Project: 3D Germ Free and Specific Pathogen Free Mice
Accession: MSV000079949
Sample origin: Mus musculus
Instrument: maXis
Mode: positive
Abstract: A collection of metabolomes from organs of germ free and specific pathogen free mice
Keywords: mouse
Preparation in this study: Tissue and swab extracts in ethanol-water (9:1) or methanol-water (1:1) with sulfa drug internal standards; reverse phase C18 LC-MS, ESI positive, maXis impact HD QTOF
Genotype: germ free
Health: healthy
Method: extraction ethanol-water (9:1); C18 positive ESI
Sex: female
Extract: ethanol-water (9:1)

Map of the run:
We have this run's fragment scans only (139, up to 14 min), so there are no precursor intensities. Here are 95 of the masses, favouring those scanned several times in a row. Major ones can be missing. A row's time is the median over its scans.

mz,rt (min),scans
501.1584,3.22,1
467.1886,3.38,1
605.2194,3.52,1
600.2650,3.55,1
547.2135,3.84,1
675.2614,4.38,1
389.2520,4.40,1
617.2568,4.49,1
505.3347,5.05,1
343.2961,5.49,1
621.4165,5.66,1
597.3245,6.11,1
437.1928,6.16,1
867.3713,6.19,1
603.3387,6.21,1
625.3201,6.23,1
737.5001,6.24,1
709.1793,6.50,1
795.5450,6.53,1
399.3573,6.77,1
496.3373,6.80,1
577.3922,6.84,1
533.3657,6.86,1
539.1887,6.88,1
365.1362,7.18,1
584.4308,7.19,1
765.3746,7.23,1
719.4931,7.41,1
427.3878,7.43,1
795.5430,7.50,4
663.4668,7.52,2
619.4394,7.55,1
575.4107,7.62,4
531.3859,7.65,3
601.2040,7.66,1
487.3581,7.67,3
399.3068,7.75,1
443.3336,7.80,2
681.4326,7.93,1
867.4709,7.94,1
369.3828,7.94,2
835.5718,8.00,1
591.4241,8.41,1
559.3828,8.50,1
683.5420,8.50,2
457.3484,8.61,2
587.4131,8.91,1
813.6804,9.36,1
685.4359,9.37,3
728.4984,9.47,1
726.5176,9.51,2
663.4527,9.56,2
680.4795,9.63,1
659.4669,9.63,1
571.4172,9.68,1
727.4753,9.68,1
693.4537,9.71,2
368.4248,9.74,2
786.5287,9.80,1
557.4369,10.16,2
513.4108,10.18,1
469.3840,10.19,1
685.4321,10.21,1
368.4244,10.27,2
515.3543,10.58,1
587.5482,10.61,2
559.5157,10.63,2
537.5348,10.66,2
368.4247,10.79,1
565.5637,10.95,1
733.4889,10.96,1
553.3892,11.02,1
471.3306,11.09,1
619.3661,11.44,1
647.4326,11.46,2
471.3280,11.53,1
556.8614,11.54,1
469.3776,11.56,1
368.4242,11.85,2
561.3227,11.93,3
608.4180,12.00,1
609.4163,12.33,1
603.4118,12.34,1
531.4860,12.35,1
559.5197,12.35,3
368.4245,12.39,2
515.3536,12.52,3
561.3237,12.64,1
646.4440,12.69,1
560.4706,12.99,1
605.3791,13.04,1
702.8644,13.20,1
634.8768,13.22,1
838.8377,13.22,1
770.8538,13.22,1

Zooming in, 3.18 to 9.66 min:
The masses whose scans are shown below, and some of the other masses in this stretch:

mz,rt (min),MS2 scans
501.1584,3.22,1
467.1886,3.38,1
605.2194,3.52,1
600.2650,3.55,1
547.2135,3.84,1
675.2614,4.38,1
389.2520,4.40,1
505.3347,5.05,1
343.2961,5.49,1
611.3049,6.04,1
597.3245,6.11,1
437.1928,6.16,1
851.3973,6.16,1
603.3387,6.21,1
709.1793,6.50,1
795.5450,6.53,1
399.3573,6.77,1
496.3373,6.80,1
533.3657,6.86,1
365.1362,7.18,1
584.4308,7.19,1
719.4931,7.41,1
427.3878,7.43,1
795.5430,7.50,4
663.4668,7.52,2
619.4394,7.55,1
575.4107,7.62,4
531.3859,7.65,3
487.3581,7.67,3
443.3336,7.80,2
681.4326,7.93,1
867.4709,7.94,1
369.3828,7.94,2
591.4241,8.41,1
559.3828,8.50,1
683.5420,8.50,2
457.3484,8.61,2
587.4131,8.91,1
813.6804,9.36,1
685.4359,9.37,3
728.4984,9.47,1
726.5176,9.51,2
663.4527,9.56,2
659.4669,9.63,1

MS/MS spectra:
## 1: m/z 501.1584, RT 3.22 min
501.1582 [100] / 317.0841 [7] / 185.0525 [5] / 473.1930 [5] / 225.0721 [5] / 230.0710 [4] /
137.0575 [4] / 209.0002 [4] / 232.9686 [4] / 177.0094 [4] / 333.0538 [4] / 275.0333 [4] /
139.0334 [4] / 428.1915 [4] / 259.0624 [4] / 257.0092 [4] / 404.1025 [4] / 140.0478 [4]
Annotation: Ion formula probably C20H30NaO13+. Another ion of the same compound would help confirm this.

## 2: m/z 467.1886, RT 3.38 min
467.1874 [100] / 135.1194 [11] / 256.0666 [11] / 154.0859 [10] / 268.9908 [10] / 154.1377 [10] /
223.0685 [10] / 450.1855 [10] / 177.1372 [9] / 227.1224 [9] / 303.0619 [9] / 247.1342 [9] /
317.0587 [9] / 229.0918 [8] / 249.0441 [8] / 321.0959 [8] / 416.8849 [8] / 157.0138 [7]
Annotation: Ion formula probably C21H32NaO10+. This scan alone may not settle the call.

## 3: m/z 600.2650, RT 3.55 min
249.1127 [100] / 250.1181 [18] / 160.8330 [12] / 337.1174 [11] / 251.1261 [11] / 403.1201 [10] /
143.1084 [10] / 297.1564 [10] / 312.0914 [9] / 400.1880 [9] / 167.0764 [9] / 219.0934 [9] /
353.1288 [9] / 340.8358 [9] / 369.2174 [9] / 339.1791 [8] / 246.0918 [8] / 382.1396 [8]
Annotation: Ion formula probably C28H42NO13+.
Fragment ions:
  246.0918: C17H12NO+
  249.1127: C14H17O4+
  312.0914: C10H18NO10+
  337.1174: C16H19NO7+•
  339.1791: C18H27O6+

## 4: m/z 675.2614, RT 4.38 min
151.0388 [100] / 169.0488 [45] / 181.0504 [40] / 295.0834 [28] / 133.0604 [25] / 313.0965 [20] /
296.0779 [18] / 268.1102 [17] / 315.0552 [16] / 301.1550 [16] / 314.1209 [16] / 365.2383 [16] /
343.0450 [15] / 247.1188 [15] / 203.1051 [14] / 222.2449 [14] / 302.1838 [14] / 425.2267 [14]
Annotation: Ion formula probably C34H43O14+. This scan alone may not settle the call.

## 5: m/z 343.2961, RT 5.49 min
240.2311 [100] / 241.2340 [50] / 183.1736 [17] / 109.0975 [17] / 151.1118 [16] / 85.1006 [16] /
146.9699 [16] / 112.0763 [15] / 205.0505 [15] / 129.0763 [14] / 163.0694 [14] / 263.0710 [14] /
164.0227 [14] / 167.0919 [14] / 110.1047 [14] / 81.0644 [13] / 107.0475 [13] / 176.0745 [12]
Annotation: Composition C19H39N2O3+; not identified further.

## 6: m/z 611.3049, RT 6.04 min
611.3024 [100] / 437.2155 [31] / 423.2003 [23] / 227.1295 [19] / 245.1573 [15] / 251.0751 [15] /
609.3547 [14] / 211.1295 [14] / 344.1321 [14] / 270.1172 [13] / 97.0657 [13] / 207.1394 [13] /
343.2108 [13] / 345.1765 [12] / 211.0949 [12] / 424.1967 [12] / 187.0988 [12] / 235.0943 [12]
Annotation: Ion formula probably C29H48NaO12+. Another ion of the same compound would help confirm this.

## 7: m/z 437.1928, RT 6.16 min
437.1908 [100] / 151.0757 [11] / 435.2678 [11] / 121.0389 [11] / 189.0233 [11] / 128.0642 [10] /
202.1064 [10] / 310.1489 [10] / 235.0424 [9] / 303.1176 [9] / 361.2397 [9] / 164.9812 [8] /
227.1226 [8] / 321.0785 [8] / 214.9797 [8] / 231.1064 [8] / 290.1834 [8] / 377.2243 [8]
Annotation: Ion formula probably C24H30NaO6+. This scan alone may not settle the call.

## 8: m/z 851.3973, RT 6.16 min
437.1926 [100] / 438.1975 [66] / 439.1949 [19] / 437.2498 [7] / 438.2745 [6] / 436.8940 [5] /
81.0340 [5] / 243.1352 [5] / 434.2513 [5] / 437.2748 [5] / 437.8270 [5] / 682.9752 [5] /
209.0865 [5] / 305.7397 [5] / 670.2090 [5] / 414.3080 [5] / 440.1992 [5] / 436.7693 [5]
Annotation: Ion formula probably C48H60NaO12+. This scan alone may not settle the call.
Fragment ions:
  81.0340: C5H5O+
  243.1352: C14H20NaO2+
  437.2748: C21H41O9+

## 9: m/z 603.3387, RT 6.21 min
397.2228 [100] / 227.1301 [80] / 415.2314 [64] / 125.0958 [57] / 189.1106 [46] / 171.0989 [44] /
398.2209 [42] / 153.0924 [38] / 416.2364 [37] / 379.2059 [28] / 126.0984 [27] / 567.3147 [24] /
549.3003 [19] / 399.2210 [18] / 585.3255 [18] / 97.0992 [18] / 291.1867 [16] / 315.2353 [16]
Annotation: Ion formula probably C30H51O12+. This scan alone may not settle the call. Some main peaks are unassigned, so the spectrum may be mixed.

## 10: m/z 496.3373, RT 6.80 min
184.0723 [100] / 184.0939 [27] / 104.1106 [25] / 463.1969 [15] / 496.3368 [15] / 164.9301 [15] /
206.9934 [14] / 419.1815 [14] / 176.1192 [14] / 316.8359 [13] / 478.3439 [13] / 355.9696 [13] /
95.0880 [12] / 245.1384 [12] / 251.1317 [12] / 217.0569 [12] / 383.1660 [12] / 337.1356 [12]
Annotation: Ion formula probably C24H51NO7P+. This scan alone may not settle the call.

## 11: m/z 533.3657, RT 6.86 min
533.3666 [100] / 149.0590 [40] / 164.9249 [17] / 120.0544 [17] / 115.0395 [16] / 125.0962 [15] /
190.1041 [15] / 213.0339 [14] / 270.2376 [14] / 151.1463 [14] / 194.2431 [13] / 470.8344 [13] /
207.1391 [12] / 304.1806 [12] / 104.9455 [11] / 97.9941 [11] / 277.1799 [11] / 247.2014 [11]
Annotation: By mass alone: 115.0395 C5H7O3+. No formula scored well. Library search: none.

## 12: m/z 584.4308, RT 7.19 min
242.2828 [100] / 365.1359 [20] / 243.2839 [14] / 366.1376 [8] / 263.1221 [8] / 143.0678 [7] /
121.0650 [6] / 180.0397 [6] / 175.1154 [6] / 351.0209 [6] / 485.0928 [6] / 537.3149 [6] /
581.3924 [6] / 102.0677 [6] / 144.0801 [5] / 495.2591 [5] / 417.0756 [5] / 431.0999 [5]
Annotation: By mass alone: 144.0801 C10H10N+, 121.0650 C8H9O+. No formula scored well. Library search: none.

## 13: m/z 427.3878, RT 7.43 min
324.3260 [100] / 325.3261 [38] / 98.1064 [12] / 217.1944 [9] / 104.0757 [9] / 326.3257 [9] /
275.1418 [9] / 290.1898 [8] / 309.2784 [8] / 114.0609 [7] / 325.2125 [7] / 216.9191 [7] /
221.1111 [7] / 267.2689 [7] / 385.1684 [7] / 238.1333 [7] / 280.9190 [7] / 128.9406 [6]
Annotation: Ion formula probably C25H51N2O3+.
Fragment ions:
  217.1944: C16H25+
  267.2689: C18H35O+
  309.2784: C20H37O2+
  324.3260: C21H42NO+
Candidates for C25H50N2O3 [M+H]+, with the chance of each:
  carboxymethyl-dimethyl-[3-(octadecanoylamino)propyl]azanium, CCCCCCCCCCCCCCCCCC(=O)NCCC[N+](C)(C)CC(=O)[O-] (0.21)
  CC(C)CCCCCCCCCCCCCCC(=O)NCCC[N+](C)(C)CC(=O)[O-] (0.04)
  none of these (0.75)

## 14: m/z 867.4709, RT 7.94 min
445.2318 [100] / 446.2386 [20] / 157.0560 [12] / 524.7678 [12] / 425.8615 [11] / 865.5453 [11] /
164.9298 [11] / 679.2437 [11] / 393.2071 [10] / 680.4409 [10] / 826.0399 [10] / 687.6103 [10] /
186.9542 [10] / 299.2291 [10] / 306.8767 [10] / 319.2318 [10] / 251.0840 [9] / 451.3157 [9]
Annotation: Ion formula probably C40H78NaO14P2+. Another ion of the same compound would help confirm this.

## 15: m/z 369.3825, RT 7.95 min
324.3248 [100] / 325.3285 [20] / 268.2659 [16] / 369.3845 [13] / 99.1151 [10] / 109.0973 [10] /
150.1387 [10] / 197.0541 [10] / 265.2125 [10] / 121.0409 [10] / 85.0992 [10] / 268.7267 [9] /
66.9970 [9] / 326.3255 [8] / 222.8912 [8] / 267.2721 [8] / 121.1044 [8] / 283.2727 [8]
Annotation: Likely formula C23H48N2O ([M+H]+, ion C23H49N2O+).
Fragment ions:
  283.2727: C17H35N2O+
  324.3248: C21H42NO+
  369.3845: C23H49N2O+ (precursor)
Candidates for C23H48N2O [M+H]+, with the chance of each:
  Stearamidopropyl dimethylamine, CCCCCCCCCCCCCCCCCC(=O)NCCCN(C)C (0.47)
  N-[3-(dimethylamino)propyl]-16-methylheptadecanamide, CC(C)CCCCCCCCCCCCCCC(=O)NCCCN(C)C (0.05)
  none of these (0.48)

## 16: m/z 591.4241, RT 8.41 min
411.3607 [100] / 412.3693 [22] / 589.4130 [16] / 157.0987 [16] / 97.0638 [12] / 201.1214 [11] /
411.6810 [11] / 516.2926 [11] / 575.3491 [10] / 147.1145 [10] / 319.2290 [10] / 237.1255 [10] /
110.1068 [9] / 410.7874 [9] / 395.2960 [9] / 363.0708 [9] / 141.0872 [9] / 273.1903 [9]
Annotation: Ion formula probably C35H59O7+.
Fragment ions:
  411.3607: C29H47O+
  412.3693: C29H48O+•

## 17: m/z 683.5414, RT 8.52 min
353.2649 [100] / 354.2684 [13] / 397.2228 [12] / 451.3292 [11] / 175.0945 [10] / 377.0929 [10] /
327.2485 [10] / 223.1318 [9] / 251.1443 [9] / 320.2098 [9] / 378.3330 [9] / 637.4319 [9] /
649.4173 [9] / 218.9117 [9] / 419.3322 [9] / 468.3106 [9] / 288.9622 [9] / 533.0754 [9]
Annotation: Ion formula probably C38H76NaO8+. This scan alone may not settle the call.
Fragment ions:
  327.2485: C17H36NaO4+
  353.2649: C19H38NaO4+
  451.3292: C23H47O8+

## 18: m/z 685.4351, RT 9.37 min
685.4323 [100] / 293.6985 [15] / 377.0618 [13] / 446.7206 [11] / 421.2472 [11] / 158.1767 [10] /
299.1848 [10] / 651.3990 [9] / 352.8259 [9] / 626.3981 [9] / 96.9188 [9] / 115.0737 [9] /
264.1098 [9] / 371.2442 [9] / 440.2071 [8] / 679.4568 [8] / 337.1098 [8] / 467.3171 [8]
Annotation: Composition C42H63NaO4P+; not identified further. Another ion of the same compound would help confirm this.

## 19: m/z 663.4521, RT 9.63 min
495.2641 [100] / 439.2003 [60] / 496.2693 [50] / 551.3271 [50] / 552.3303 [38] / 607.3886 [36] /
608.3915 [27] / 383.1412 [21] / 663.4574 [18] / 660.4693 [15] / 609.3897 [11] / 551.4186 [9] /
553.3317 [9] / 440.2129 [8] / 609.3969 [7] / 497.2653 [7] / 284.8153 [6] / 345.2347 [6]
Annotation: Likely Tris(2,4-di-tert-butylphenyl)phosphate, CC(C)(C)c1ccc(OP(=O)(Oc2ccc(C(C)(C)C)cc2C(C)(C)C)Oc2ccc(C(C)(C)C)cc2C(C)(C)C)c(C(C)(C)C)c1 (C42H63O4P, [M+H]+).
Fragment ions:
  383.1412: C22H24O4P+
  495.2641: C30H40O4P+
  551.3271: C34H48O4P+
  607.3886: C38H56O4P+
  663.4574: C42H64O4P+ (precursor)
Candidates for C42H63O4P [M+H]+, with the chance of each:
  Tris(2,4-di-tert-butylphenyl)phosphate, CC(C)(C)c1ccc(OP(=O)(Oc2ccc(C(C)(C)C)cc2C(C)(C)C)Oc2ccc(C(C)(C)C)cc2C(C)(C)C)c(C(C)(C)C)c1 (0.81)
  none of these (0.19)

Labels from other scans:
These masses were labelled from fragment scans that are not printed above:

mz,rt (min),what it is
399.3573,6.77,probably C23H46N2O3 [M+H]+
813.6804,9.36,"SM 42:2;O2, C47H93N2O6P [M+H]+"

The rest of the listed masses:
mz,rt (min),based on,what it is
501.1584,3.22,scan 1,tentatively C20H30NaO13+
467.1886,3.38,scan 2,tentatively C21H32NaO10+
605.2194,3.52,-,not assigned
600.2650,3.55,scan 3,tentatively C28H42NO13+
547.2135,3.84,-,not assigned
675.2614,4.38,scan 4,tentatively C34H43O14+
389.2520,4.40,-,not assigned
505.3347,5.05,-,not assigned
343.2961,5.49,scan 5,probably C19H39N2O3+
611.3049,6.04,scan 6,tentatively C29H48NaO12+
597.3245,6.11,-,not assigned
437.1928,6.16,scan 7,tentatively C24H30NaO6+
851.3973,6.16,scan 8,tentatively C48H60NaO12+
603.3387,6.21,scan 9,tentatively C30H51O12+ (the spectrum may be mixed)
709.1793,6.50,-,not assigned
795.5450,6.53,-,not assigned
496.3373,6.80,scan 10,tentatively C24H51NO7P+
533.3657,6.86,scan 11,not assigned
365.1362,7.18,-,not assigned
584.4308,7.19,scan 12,not assigned
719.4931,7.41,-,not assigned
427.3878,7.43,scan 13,tentatively C25H51N2O3+
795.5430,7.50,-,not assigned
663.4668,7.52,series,"likely a PEG-type polymer or detergent, in a series 44.026 Da apart in neutral mass"
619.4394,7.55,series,"likely a PEG-type polymer or detergent, in a series 44.026 Da apart in neutral mass"
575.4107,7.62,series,"likely a PEG-type polymer or detergent, in a series 44.026 Da apart in neutral mass"
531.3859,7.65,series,"likely a PEG-type polymer or detergent, in a series 44.026 Da apart in neutral mass"
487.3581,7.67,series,"likely a PEG-type polymer or detergent, in a series 44.026 Da apart in neutral mass"
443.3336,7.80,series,"likely a PEG-type polymer or detergent, in a series 44.026 Da apart in neutral mass"
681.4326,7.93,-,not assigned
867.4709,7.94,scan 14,tentatively C40H78NaO14P2+
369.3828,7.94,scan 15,probably C23H48N2O [M+H]+
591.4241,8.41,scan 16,tentatively C35H59O7+
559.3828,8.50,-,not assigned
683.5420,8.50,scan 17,tentatively C38H76NaO8+
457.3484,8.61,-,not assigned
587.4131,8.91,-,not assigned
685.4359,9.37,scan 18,probably C42H63NaO4P+
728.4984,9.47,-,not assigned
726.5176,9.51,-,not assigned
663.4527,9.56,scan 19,"likely Tris(2,4-di-tert-butylphenyl)phosphate, C42H63O4P [M+H]+, usually a lab contaminant"
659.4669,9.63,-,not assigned